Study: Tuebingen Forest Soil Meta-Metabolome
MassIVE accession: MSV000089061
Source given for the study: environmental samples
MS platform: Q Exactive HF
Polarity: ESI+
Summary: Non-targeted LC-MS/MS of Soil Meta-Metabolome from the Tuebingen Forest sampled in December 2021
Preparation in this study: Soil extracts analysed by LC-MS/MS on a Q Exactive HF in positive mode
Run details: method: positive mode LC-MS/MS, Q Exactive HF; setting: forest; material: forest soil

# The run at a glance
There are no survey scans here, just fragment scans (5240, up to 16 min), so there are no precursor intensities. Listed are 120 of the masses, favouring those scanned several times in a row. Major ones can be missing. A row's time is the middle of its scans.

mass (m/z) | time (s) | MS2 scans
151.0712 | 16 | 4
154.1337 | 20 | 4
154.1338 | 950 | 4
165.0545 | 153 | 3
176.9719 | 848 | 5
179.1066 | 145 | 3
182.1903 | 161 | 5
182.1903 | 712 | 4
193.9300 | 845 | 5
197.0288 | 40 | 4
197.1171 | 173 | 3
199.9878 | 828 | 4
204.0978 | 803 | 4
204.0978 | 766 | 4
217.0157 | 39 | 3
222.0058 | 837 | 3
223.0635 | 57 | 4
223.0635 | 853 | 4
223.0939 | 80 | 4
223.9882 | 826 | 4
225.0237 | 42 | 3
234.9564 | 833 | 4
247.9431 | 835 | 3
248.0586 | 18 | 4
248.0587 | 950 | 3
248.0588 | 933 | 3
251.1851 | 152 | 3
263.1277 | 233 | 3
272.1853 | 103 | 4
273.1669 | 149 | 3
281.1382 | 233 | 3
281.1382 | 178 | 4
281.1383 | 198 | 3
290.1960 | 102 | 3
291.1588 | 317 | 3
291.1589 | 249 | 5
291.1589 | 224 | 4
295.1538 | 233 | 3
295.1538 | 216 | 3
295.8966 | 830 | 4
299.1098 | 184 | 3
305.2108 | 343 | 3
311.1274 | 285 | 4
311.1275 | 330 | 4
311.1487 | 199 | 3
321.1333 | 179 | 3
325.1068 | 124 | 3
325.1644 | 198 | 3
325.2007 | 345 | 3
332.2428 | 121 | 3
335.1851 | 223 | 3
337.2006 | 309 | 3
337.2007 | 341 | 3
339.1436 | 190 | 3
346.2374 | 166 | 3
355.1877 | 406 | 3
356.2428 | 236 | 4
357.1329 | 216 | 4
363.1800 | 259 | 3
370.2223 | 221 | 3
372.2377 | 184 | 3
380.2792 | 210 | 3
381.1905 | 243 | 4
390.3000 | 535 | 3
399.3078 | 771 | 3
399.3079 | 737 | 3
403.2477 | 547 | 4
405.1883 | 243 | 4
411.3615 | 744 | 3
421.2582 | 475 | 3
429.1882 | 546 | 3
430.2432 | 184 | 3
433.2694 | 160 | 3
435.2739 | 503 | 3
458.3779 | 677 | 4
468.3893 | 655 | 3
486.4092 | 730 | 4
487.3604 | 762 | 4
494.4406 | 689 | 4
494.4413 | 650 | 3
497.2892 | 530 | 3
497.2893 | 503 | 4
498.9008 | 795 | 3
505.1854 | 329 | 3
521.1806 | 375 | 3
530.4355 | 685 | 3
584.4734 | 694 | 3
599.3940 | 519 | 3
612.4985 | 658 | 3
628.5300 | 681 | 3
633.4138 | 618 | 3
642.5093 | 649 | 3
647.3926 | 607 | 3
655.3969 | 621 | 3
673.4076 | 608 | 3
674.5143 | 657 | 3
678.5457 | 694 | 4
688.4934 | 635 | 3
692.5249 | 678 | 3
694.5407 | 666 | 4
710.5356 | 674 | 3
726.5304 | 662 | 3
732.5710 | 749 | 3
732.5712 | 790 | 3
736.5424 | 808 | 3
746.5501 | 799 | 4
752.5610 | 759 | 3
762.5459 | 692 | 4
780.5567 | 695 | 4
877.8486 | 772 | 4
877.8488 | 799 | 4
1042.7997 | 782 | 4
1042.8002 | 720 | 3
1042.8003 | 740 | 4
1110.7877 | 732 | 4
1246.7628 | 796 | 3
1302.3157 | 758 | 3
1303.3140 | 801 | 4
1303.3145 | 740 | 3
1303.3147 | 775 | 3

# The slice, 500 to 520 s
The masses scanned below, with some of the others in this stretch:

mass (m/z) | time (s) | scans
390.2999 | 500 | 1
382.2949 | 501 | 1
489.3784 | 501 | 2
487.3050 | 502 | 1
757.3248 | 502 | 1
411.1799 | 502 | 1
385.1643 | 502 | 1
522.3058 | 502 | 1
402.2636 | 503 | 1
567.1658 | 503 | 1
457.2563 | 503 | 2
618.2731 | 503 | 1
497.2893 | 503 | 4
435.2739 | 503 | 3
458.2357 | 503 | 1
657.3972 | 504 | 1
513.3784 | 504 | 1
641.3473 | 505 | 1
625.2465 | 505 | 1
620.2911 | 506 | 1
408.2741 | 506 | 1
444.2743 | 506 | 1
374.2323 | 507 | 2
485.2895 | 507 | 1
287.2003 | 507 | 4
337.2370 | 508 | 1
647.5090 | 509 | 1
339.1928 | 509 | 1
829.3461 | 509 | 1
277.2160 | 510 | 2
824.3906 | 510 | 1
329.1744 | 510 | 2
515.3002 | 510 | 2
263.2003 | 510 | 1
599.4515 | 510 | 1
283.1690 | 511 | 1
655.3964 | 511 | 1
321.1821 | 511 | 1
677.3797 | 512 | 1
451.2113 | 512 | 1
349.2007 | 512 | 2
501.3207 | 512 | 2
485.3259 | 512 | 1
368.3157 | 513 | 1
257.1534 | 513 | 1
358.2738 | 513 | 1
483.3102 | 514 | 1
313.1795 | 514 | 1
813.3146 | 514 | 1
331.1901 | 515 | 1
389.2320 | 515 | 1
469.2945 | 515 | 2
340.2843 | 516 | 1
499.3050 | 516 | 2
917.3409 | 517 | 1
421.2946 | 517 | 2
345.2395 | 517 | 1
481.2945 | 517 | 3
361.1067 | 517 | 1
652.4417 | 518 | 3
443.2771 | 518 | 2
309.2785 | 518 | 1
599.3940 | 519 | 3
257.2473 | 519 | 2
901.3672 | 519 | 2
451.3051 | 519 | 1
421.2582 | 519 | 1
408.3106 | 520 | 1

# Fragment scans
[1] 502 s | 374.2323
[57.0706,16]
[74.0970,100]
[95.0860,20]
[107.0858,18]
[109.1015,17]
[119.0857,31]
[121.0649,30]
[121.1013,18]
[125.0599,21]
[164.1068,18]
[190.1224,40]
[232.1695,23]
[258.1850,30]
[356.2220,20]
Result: Ion C22H32NO4+, likely [M+H]+ of C22H31NO4; structure open.
Fragment ions:
  356.2220 C22H30NO3+ loss of H2O
  258.1850 C17H24NO+
  232.1695 C15H22NO+
  190.1224 C12H16NO+
  164.1068 C10H14NO+
  125.0599 C7H9O2+
  121.0649 C8H9O+
  119.0857 C9H11+
  109.1015 C8H13+
  107.0858 C8H11+
  95.0860 C7H11+
  74.0970 C4H12N+
  57.0706 C4H9+

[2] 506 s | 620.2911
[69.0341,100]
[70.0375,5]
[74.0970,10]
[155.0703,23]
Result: [M+NH4]+ of C28H42O14; best candidate, uncertain: CC1CC(=O)OC(C)CC(=O)OC(C)CC(=O)OC(C)CC(=O)OC(C)CC(=O)OC(C)CC(=O)OC(C)CC(=O)O1. Likely class: Carboxylic acids and derivatives. Another ion of the same compound would help confirm this.
Fragment ions:
  155.0703 C8H11O3+
  69.0341 C4H5O+

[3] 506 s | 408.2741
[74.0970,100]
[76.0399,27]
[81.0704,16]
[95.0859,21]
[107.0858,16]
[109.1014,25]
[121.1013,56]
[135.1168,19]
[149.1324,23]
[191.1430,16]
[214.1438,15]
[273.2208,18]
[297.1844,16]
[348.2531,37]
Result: Ion C23H38NO5+, likely [M+H]+ of C23H37NO5; structure open.
Fragment ions:
  348.2531 C21H34NO3+ loss of C2H4O2
  297.1844 C20H25O2+
  273.2208 C19H29O+
  214.1438 C11H20NO3+
  191.1430 C13H19O+
  149.1324 C11H17+
  109.1014 C8H13+
  107.0858 C8H11+
  95.0859 C7H11+
  81.0704 C6H9+
  76.0399 C2H6NO2+
  74.0970 C4H12N+

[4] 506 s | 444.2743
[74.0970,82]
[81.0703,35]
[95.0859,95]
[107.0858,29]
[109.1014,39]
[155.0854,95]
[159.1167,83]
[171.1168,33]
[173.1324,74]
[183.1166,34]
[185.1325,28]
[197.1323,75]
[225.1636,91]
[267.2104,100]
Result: The ion is C26H38NO5+.
Fragment ions:
  267.2104 C20H27+
  225.1636 C17H21+
  197.1323 C15H17+
  185.1325 C14H17+
  183.1166 C14H15+
  155.0854 C12H11+
  109.1014 C8H13+
  107.0858 C8H11+
  95.0859 C7H11+
  81.0703 C6H9+
  74.0970 C4H12N+

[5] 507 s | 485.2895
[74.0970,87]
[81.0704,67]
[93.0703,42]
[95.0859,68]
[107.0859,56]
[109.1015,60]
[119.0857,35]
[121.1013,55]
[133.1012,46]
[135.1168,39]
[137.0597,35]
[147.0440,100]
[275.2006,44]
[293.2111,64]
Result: Ion formula probably C29H41O6+. This spectrum alone may not be enough to confirm it.
Fragment ions:
  293.2111 C18H29O3+
  275.2006 C18H27O2+
  147.0440 C9H7O2+
  137.0597 C8H9O2+
  119.0857 C9H11+
  109.1015 C8H13+
  107.0859 C8H11+
  95.0859 C7H11+
  93.0703 C7H9+
  81.0704 C6H9+

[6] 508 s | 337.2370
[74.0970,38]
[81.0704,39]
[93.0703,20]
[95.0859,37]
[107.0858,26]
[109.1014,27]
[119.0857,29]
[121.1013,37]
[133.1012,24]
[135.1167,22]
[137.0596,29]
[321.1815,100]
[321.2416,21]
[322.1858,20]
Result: Ion C20H33O4+, likely [M+H]+ of C20H32O4; structure open.
Fragment ions:
  137.0596 C8H9O2+
  119.0857 C9H11+
  109.1014 C8H13+
  107.0858 C8H11+
  95.0859 C7H11+
  93.0703 C7H9+
  81.0704 C6H9+

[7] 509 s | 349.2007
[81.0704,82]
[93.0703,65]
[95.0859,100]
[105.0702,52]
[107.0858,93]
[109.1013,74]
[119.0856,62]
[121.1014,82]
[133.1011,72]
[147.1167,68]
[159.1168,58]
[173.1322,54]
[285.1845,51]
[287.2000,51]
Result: Ion C20H29O5+, likely [M+H]+ of C20H28O5; structure open.
Fragment ions:
  287.2000 C19H27O2+ loss of CH2O3
  285.1845 C19H25O2+ loss of CH2O2 + H2O
  119.0856 C9H11+
  109.1013 C8H13+
  107.0858 C8H11+
  105.0702 C8H9+
  95.0859 C7H11+
  93.0703 C7H9+
  81.0704 C6H9+

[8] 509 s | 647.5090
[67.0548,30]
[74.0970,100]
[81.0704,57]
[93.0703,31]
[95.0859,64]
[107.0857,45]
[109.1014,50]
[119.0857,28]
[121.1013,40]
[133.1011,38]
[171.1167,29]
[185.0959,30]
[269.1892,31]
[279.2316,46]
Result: Ion formula probably C36H71O9+. Another ion of the same compound would help confirm this.
Fragment ions:
  279.2316 C18H31O2+
  185.0959 C13H13O+
  119.0857 C9H11+
  109.1014 C8H13+
  107.0857 C8H11+
  95.0859 C7H11+
  93.0703 C7H9+
  81.0704 C6H9+
  67.0548 C5H7+

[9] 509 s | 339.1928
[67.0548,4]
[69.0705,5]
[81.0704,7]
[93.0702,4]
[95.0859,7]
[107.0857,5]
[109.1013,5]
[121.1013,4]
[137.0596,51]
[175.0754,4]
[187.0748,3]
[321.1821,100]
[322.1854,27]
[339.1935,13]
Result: Ion C20H28NaO3+, likely [M+Na]+ of C20H28O3; structure open.
Fragment ions:
  339.1935 C20H28NaO3+ (precursor)
  321.1821 C20H26NaO2+ loss of H2O
  137.0596 C8H9O2+
  109.1013 C8H13+
  107.0857 C8H11+
  95.0859 C7H11+
  93.0702 C7H9+
  81.0704 C6H9+
  69.0705 C5H9+
  67.0548 C5H7+

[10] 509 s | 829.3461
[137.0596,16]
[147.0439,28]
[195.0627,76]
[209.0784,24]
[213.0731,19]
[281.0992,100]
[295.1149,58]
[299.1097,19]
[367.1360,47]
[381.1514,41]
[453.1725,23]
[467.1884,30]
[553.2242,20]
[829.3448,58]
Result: Ion formula probably C37H58NaO19+.
Fragment ions:
  829.3448 C37H58NaO19+ (precursor)
  467.1884 C21H32NaO10+
  453.1725 C20H30NaO10+
  381.1514 C17H26NaO8+
  367.1360 C16H24NaO8+
  299.1097 C12H20NaO7+
  295.1149 C13H20NaO6+
  281.0992 C12H18NaO6+
  213.0731 C8H14NaO5+
  209.0784 C9H14NaO4+
  195.0627 C8H12NaO4+
  147.0439 C9H7O2+
  137.0596 C8H9O2+

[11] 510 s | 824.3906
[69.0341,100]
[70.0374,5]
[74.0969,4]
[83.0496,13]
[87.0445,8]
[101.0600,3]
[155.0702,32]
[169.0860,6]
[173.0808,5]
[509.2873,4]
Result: Fragments with one fitting formula: 169.0860 C9H13O3+, 155.0702 C8H11O3+, 87.0445 C4H7O2+, 83.0496 C5H7O+. No confident formula. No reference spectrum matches.

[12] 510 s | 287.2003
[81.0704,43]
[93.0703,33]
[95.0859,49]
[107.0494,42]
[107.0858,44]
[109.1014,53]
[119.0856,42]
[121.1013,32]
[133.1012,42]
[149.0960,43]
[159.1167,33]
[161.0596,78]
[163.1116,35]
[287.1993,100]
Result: The ion is C19H27O2+.
Fragment ions:
  287.1993 C19H27O2+ (precursor)
  163.1116 C11H15O+
  161.0596 C10H9O2+
  119.0856 C9H11+
  109.1014 C8H13+
  107.0858 C8H11+
  107.0494 C7H7O+
  95.0859 C7H11+
  93.0703 C7H9+
  81.0704 C6H9+

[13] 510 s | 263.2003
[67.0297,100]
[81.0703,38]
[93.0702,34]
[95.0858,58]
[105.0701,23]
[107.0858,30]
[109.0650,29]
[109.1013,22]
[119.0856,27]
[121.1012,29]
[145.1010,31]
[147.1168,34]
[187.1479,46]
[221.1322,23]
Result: The ion is C17H27O2+.
Fragment ions:
  187.1479 C14H19+ loss of C3H8O2
  119.0856 C9H11+
  109.1013 C8H13+
  109.0650 C7H9O+
  107.0858 C8H11+
  105.0701 C8H9+
  95.0858 C7H11+
  93.0702 C7H9+
  81.0703 C6H9+

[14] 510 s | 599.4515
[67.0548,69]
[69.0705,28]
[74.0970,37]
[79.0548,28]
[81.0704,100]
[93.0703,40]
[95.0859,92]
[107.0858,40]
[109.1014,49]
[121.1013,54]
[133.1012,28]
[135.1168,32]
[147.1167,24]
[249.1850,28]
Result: Fragments with one fitting formula: 109.1014 C8H13+, 107.0858 C8H11+, 95.0859 C7H11+, 93.0703 C7H9+, 81.0704 C6H9+, 74.0970 C4H12N+. No confident formula. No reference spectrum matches.

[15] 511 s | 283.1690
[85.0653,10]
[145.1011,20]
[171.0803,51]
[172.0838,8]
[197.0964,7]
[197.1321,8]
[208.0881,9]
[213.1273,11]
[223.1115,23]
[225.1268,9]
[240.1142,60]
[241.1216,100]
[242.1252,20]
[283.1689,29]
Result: The ion is C19H23O2+.
Fragment ions:
  283.1689 C19H23O2+ (precursor)
  241.1216 C16H17O2+ loss of C3H6
  240.1142 C16H16O2+•
  225.1268 C16H17O+ loss of C3H6O
  223.1115 C16H15O+ loss of C3H8O
  213.1273 C15H17O+ loss of C4H6O
  197.1321 C15H17+ loss of C4H6O2
  197.0964 C14H13O+ loss of C5H10O
  171.0803 C12H11O+
  85.0653 C5H9O+
Possible structures for C19H22O2 [M+H]+ (probability):
  0.07 12-hydroxy-1-oxo-20-norabieta-5(10),6,8,11,13-pentaene, CC(C)c1cc2ccc3c(c2cc1O)C(=O)CCC3(C)C
  0.05 CC1=C2C=Cc3c(ccc(C(C)C)c3O)C2(C)CCC1=O (in silico)
  0.88 other

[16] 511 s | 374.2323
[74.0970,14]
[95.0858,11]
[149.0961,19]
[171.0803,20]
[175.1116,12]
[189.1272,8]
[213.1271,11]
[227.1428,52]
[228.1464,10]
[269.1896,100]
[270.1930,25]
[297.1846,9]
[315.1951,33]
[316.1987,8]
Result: Level 3: related to the [M+CH3CN+H]+ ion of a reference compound, C=CC1(C)C=C2C(O)CC3C(C)(C(=O)O)CCCC3(C)C2CC1, with +O -H2 (+13.9793 Da). 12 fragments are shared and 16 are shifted. So [M+CH3CN+H]+ of C20H28O4. The formula is firmer than the structure.
Fragment ions:
  315.1951 C20H27O3+ loss of C2H5NO
  297.1846 C20H25O2+ loss of C2H7NO2
  269.1896 C19H25O+
  227.1428 C16H19O+
  213.1271 C15H17O+
  175.1116 C12H15O+
  171.0803 C12H11O+
  95.0858 C7H11+

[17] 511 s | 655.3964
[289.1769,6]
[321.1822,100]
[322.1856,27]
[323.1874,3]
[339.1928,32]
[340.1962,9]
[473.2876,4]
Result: Elutes with scan 9, and the two masses fit one molecule, C20H28O3, as [M+Na]+ there and [2M+Na]+ here. That would make the ion C40H56NaO6+.
Fragment ions:
  473.2876 C26H42NaO6+
  339.1928 C20H28NaO3+
  321.1822 C20H26NaO2+
  289.1769 C16H26NaO3+

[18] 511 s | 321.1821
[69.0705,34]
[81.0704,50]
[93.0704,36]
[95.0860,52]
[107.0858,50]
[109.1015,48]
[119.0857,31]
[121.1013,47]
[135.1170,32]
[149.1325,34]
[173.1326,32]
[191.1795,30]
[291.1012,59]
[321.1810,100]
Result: The ion is C20H26NaO2+. Another ion of the same compound would help confirm this.
Fragment ions:
  321.1810 C20H26NaO2+ (precursor)
  191.1795 C14H23+
  149.1325 C11H17+
  119.0857 C9H11+
  109.1015 C8H13+
  107.0858 C8H11+
  95.0860 C7H11+
  93.0704 C7H9+
  81.0704 C6H9+
  69.0705 C5H9+

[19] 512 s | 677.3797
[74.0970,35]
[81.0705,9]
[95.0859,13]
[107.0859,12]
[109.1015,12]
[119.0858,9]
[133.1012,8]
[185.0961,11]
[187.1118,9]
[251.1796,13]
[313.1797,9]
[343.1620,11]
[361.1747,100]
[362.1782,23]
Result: Fragments with one fitting formula: 119.0858 C9H11+, 109.1015 C8H13+, 107.0859 C8H11+, 95.0859 C7H11+. No confident formula. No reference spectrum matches.

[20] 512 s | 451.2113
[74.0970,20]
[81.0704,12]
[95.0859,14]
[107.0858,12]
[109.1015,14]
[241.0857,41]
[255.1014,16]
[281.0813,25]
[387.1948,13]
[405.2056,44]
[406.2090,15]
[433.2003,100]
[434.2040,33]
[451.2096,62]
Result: The ion is C27H31O6+.
Fragment ions:
  451.2096 C27H31O6+ (precursor)
  433.2003 C27H29O5+ loss of H2O
  405.2056 C26H29O4+ loss of CH2O2
  387.1948 C26H27O3+ loss of CH2O2 + H2O
  281.0813 C17H13O4+
  255.1014 C16H15O3+
  241.0857 C15H13O3+
  109.1015 C8H13+
  107.0858 C8H11+
  95.0859 C7H11+
  81.0704 C6H9+

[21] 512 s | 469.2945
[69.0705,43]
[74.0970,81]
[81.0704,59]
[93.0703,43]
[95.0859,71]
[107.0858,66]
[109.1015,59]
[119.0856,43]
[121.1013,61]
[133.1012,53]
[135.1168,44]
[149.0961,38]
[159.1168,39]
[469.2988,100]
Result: Fragments with one fitting formula: 119.0856 C9H11+, 109.1015 C8H13+, 107.0858 C8H11+, 95.0859 C7H11+, 93.0703 C7H9+, 81.0704 C6H9+. No confident formula. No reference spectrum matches.

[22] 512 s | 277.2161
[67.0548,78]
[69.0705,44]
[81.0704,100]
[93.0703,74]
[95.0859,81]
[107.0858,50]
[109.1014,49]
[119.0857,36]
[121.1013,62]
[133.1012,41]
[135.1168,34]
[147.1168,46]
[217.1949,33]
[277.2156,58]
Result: The ion is C18H29O2+. Likely class: Fatty Acyls.
Fragment ions:
  277.2156 C18H29O2+ (precursor)
  217.1949 C16H25+ loss of C2H4O2
  119.0857 C9H11+
  109.1014 C8H13+
  107.0858 C8H11+
  95.0859 C7H11+
  93.0703 C7H9+
  81.0704 C6H9+
  69.0705 C5H9+
  67.0548 C5H7+

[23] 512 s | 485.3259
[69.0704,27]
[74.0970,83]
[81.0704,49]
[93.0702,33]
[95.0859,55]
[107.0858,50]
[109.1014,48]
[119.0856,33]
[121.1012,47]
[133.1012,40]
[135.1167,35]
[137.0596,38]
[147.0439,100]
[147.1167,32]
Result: The ion is C30H45O5+.
Fragment ions:
  147.0439 C9H7O2+
  137.0596 C8H9O2+
  119.0856 C9H11+
  109.1014 C8H13+
  107.0858 C8H11+
  95.0859 C7H11+
  93.0702 C7H9+
  81.0704 C6H9+
  69.0704 C5H9+

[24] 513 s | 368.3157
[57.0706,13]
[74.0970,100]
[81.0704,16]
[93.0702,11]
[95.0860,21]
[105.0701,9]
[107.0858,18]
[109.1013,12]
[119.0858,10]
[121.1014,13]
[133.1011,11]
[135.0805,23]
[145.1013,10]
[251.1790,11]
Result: The ion is C22H42NO3+.
Fragment ions:
  135.0805 C9H11O+
  119.0858 C9H11+
  109.1013 C8H13+
  107.0858 C8H11+
  105.0701 C8H9+
  95.0860 C7H11+
  93.0702 C7H9+
  81.0704 C6H9+
  57.0706 C4H9+

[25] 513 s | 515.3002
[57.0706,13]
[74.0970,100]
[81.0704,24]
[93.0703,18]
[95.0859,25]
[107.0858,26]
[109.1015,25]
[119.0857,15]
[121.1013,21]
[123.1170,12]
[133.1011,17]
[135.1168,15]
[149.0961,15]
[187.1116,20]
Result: Ion formula probably C30H43O7+.
Fragment ions:
  187.1116 C13H15O+
  123.1170 C9H15+
  119.0857 C9H11+
  109.1015 C8H13+
  107.0858 C8H11+
  95.0859 C7H11+
  93.0703 C7H9+
  81.0704 C6H9+
  57.0706 C4H9+

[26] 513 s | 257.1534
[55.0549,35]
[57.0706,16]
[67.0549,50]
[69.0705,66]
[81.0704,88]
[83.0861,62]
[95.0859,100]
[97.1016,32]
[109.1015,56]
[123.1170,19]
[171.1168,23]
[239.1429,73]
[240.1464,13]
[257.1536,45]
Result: The ion is C17H21O2+.
Fragment ions:
  257.1536 C17H21O2+ (precursor)
  239.1429 C17H19O+ loss of H2O
  123.1170 C9H15+
  109.1015 C8H13+
  97.1016 C7H13+
  95.0859 C7H11+
  83.0861 C6H11+
  81.0704 C6H9+
  69.0705 C5H9+
  67.0549 C5H7+
  57.0706 C4H9+
  55.0549 C4H7+

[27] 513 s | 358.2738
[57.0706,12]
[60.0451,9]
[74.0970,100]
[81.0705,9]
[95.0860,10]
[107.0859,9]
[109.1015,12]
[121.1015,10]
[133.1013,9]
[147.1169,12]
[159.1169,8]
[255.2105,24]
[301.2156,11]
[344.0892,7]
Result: The ion is C23H36NO2+.
Fragment ions:
  301.2156 C20H29O2+ loss of C3H7N
  255.2105 C19H27+
  109.1015 C8H13+
  107.0859 C8H11+
  95.0860 C7H11+
  81.0705 C6H9+
  74.0970 C4H12N+
  60.0451 C2H6NO+
  57.0706 C4H9+

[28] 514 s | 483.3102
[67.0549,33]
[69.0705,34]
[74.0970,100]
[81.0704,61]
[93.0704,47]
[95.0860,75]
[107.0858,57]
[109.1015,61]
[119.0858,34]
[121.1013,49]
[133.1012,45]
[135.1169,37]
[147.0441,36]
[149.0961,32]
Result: Ion formula probably C30H43O5+. Another ion of the same compound would help confirm this.
Fragment ions:
  147.0441 C9H7O2+
  119.0858 C9H11+
  109.1015 C8H13+
  107.0858 C8H11+
  95.0860 C7H11+
  93.0704 C7H9+
  81.0704 C6H9+
  69.0705 C5H9+
  67.0549 C5H7+

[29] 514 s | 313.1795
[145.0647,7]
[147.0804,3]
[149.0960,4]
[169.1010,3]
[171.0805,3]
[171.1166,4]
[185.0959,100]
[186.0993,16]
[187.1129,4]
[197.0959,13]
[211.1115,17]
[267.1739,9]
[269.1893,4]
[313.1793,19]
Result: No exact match. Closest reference: 1,4a-dimethyl-9-oxo-7-propan-2-yl-3,4,10,10a-tetrahydro-2H-phenanthrene-1-carboxylic acid, CC(C)c1ccc2c(c1)C(=O)CC1C(C)(C(=O)O)CCCC21C ([M+H]+ 315.1955), shifted by -2.0157 (-H2). (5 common, 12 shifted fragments) Likely C20H24O3, observed as [M+H]+. Reads as two fewer hydrogens (one more ring or double bond). The link is tentative.
Fragment ions:
  313.1793 C20H25O3+ (precursor)
  269.1893 C19H25O+ loss of CO2
  267.1739 C19H23O+ loss of CH2O2
  211.1115 C15H15O+
  197.0959 C14H13O+
  185.0959 C13H13O+
  171.0805 C12H11O+
  145.0647 C10H9O+

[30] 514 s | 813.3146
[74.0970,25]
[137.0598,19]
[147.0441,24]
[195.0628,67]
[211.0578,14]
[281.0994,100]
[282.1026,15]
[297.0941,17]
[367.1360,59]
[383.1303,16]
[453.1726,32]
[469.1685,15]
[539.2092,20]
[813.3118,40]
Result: Fragments with one fitting formula: 137.0598 C8H9O2+, 74.0970 C4H12N+. No confident formula. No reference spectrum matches.

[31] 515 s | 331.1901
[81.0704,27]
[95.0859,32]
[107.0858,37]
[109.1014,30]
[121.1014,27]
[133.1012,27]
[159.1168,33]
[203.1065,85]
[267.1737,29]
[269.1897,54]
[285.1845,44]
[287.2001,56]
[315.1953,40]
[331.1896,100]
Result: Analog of 9-hydroxy-1,4a-dimethyl-7-propan-2-yl-2,3,4,9,10,10a-hexahydrophenanthrene-1-carboxylic acid (CC(C)c1ccc2c(c1)C(O)CC1C(C)(C(=O)O)CCCC21C); mass difference +13.9793, +O -H2. 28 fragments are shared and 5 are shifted. So [M+H]+ of C20H26O4. Treat the relationship as a lead only.
Fragment ions:
  331.1896 C20H27O4+ (precursor)
  285.1845 C19H25O2+ loss of CH2O2
  269.1897 C19H25O+ loss of CH2O3
  267.1737 C19H23O+ loss of CH2O2 + H2O
  203.1065 C13H15O2+
  109.1014 C8H13+
  107.0858 C8H11+
  95.0859 C7H11+
  81.0704 C6H9+

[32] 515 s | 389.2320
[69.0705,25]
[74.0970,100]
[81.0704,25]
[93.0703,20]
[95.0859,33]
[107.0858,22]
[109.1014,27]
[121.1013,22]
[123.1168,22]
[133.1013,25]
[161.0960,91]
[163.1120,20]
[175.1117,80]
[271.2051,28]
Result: Ion C23H33O5+, likely [M+H]+ of C23H32O5; structure open.
Fragment ions:
  271.2051 C19H27O+
  175.1117 C12H15O+
  163.1120 C11H15O+
  161.0960 C11H13O+
  123.1168 C9H15+
  109.1014 C8H13+
  107.0858 C8H11+
  95.0859 C7H11+
  93.0703 C7H9+
  81.0704 C6H9+
  69.0705 C5H9+

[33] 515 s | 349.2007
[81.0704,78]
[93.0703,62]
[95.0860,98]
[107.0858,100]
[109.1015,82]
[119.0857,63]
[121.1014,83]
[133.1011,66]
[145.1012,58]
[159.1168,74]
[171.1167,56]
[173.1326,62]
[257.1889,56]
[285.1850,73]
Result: Level 3: related to the [M+H]+ ion of 7-hydroxy-1,4a-dimethyl-9-oxo-7-propan-2-yl-2,3,4,4b,5,6,10,10a-octahydrophenanthrene-1-carboxylic acid, CC(C)C1(O)C=C2C(=O)CC3C(C)(C(=O)O)CCCC3(C)C2CC1, with +O -H2 (+13.9793 Da). (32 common, 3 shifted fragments) That gives C20H28O5 ([M+H]+). The formula is firmer than the structure.
Fragment ions:
  285.1850 C19H25O2+ loss of CH2O2 + H2O
  119.0857 C9H11+
  109.1015 C8H13+
  107.0858 C8H11+
  95.0860 C7H11+
  93.0703 C7H9+
  81.0704 C6H9+

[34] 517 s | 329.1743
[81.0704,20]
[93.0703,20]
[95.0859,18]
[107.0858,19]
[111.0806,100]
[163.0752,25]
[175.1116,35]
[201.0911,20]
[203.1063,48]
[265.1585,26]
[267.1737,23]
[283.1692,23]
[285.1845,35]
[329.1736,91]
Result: The ion is C20H25O4+.
Fragment ions:
  329.1736 C20H25O4+ (precursor)
  285.1845 C19H25O2+ loss of CO2
  283.1692 C19H23O2+ loss of CH2O2
  267.1737 C19H23O+ loss of CH2O3
  265.1585 C19H21O+ loss of CH2O2 + H2O
  203.1063 C13H15O2+
  201.0911 C13H13O2+
  175.1116 C12H15O+
  163.0752 C10H11O2+
  111.0806 C7H11O+
  107.0858 C8H11+
  95.0859 C7H11+
  93.0703 C7H9+
  81.0704 C6H9+

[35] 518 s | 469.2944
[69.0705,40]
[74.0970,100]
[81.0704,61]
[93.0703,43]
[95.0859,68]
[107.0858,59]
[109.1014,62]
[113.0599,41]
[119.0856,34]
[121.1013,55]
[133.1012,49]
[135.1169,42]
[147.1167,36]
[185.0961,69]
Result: Ion formula probably C29H41O5+.
Fragment ions:
  185.0961 C13H13O+
  119.0856 C9H11+
  113.0599 C6H9O2+
  109.1014 C8H13+
  107.0858 C8H11+
  95.0859 C7H11+
  93.0703 C7H9+
  81.0704 C6H9+
  69.0705 C5H9+

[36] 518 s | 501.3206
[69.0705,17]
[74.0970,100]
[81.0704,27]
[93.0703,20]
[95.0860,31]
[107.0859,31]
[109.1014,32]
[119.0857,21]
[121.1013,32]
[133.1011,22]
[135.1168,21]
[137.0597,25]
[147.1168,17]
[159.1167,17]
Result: The ion is C30H45O6+.
Fragment ions:
  137.0597 C8H9O2+
  119.0857 C9H11+
  109.1014 C8H13+
  107.0859 C8H11+
  95.0860 C7H11+
  93.0703 C7H9+
  81.0704 C6H9+
  69.0705 C5H9+

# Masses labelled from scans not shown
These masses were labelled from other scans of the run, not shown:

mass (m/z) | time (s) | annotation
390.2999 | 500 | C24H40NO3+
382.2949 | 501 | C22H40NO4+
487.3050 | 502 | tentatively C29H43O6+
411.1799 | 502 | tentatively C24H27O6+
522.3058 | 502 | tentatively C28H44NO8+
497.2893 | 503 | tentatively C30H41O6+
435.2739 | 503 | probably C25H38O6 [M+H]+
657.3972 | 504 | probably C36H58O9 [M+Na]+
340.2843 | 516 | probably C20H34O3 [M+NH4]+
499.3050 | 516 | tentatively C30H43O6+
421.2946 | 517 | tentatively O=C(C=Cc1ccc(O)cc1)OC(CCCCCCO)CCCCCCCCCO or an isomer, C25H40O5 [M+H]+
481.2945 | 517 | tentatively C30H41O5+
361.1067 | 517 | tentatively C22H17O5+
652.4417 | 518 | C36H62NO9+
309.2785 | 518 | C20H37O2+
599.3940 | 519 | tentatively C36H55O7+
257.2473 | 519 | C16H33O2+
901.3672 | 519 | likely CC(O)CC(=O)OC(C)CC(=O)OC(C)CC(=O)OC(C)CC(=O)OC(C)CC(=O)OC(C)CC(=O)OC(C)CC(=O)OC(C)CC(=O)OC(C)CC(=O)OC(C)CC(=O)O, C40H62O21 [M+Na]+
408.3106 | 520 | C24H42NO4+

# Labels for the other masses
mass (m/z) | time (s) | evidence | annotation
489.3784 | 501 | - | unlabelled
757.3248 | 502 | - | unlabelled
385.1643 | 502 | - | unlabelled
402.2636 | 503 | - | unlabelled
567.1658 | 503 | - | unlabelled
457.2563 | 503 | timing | probably [M+Na]+ of the molecule that gives 435.2739 (C25H38O6)
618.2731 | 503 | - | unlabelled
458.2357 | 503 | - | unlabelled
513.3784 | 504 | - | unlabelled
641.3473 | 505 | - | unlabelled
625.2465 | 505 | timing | probably [M+Na]+ of the molecule that gives 620.2911 (C28H42O14), usually a lab contaminant
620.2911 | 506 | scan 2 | tentatively CC1CC(=O)OC(C)CC(=O)OC(C)CC(=O)OC(C)CC(=O)OC(C)CC(=O)OC(C)CC(=O)OC(C)CC(=O)O1, C28H42O14 [M+NH4]+, usually a lab contaminant
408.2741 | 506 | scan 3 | probably C23H37NO5 [M+H]+
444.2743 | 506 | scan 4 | C26H38NO5+
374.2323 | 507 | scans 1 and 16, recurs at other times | probably C22H31NO4 [M+H]+ (perhaps background, or a peak's tail)
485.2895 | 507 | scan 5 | tentatively C29H41O6+
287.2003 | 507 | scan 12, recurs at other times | C19H27O2+ (perhaps background, or a peak's tail)
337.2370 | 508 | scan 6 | probably C20H32O4 [M+H]+
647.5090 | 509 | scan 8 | tentatively C36H71O9+
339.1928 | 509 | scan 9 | probably C20H28O3 [M+Na]+
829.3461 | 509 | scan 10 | tentatively C37H58NaO19+
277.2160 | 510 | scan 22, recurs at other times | C18H29O2+ (perhaps background, or a peak's tail)
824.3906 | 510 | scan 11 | unlabelled
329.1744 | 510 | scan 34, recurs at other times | C20H25O4+ (perhaps background, or a peak's tail)
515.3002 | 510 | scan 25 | tentatively C30H43O7+
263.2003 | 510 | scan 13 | C17H27O2+
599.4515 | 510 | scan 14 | unlabelled
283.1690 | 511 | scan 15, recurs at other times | C19H23O2+ (perhaps background, or a peak's tail)
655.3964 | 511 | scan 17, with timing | probably [2M+Na]+ of the molecule that gives 339.1928 (C20H28O3)
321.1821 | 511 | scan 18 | probably C20H26NaO2+
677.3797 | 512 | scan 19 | unlabelled
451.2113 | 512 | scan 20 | C27H31O6+
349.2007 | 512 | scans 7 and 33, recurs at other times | probably C20H28O5 [M+H]+ (perhaps background, or a peak's tail)
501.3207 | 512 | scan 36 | C30H45O6+
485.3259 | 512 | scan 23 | C30H45O5+
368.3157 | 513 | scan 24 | C22H42NO3+
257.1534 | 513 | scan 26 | C17H21O2+
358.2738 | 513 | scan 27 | C23H36NO2+
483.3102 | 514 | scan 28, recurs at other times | tentatively C30H43O5+ (perhaps background, or a peak's tail)
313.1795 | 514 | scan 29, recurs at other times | probably C20H24O3 [M+H]+ (perhaps background, or a peak's tail)
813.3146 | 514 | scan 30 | unlabelled
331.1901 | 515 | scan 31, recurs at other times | probably C20H26O4 [M+H]+ (perhaps background, or a peak's tail)
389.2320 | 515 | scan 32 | probably C23H32O5 [M+H]+
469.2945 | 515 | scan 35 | tentatively C29H41O5+
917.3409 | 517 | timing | probably [M+K]+ of the molecule that gives 901.3672 (C40H62O21)
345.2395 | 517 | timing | probably [M+Na]+ of the molecule that gives 340.2843 (C20H34O3)
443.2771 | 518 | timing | probably [M+Na]+ of the molecule that gives 421.2946 (tentatively O=C(C=Cc1ccc(O)cc1)OC(CCCCCCO)CCCCCCCCCO or an isomer)
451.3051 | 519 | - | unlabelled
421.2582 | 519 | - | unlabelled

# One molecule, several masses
- At 503 s, 2 masses probably come from one molecule, C25H38O6: 435.2739 [M+H]+ and 457.2563 [M+Na]+.
- At 506 s, 2 masses probably come from one molecule, tentatively CC1CC(=O)OC(C)CC(=O)OC(C)CC(=O)OC(C)CC(=O)OC(C)CC(=O)OC(C)CC(=O)OC(C)CC(=O)O1 (C28H42O14), usually a lab contaminant: 620.2911 [M+NH4]+ and 625.2465 [M+Na]+.
- At 509 s, 2 masses probably come from one molecule, C20H28O3: 339.1928 [M+Na]+ and 655.3964 [2M+Na]+.
- At 516 s, 2 masses probably come from one molecule, C20H34O3: 340.2843 [M+NH4]+ and 345.2395 [M+Na]+.
- At 517 s, 2 masses probably come from one molecule, tentatively O=C(C=Cc1ccc(O)cc1)OC(CCCCCCO)CCCCCCCCCO or an isomer (C25H40O5): 421.2946 [M+H]+ and 443.2771 [M+Na]+.
- At 519 s, 2 masses probably come from one molecule, likely CC(O)CC(=O)OC(C)CC(=O)OC(C)CC(=O)OC(C)CC(=O)OC(C)CC(=O)OC(C)CC(=O)OC(C)CC(=O)OC(C)CC(=O)OC(C)CC(=O)OC(C)CC(=O)O (C40H62O21): 901.3672 [M+Na]+ and 917.3409 [M+K]+.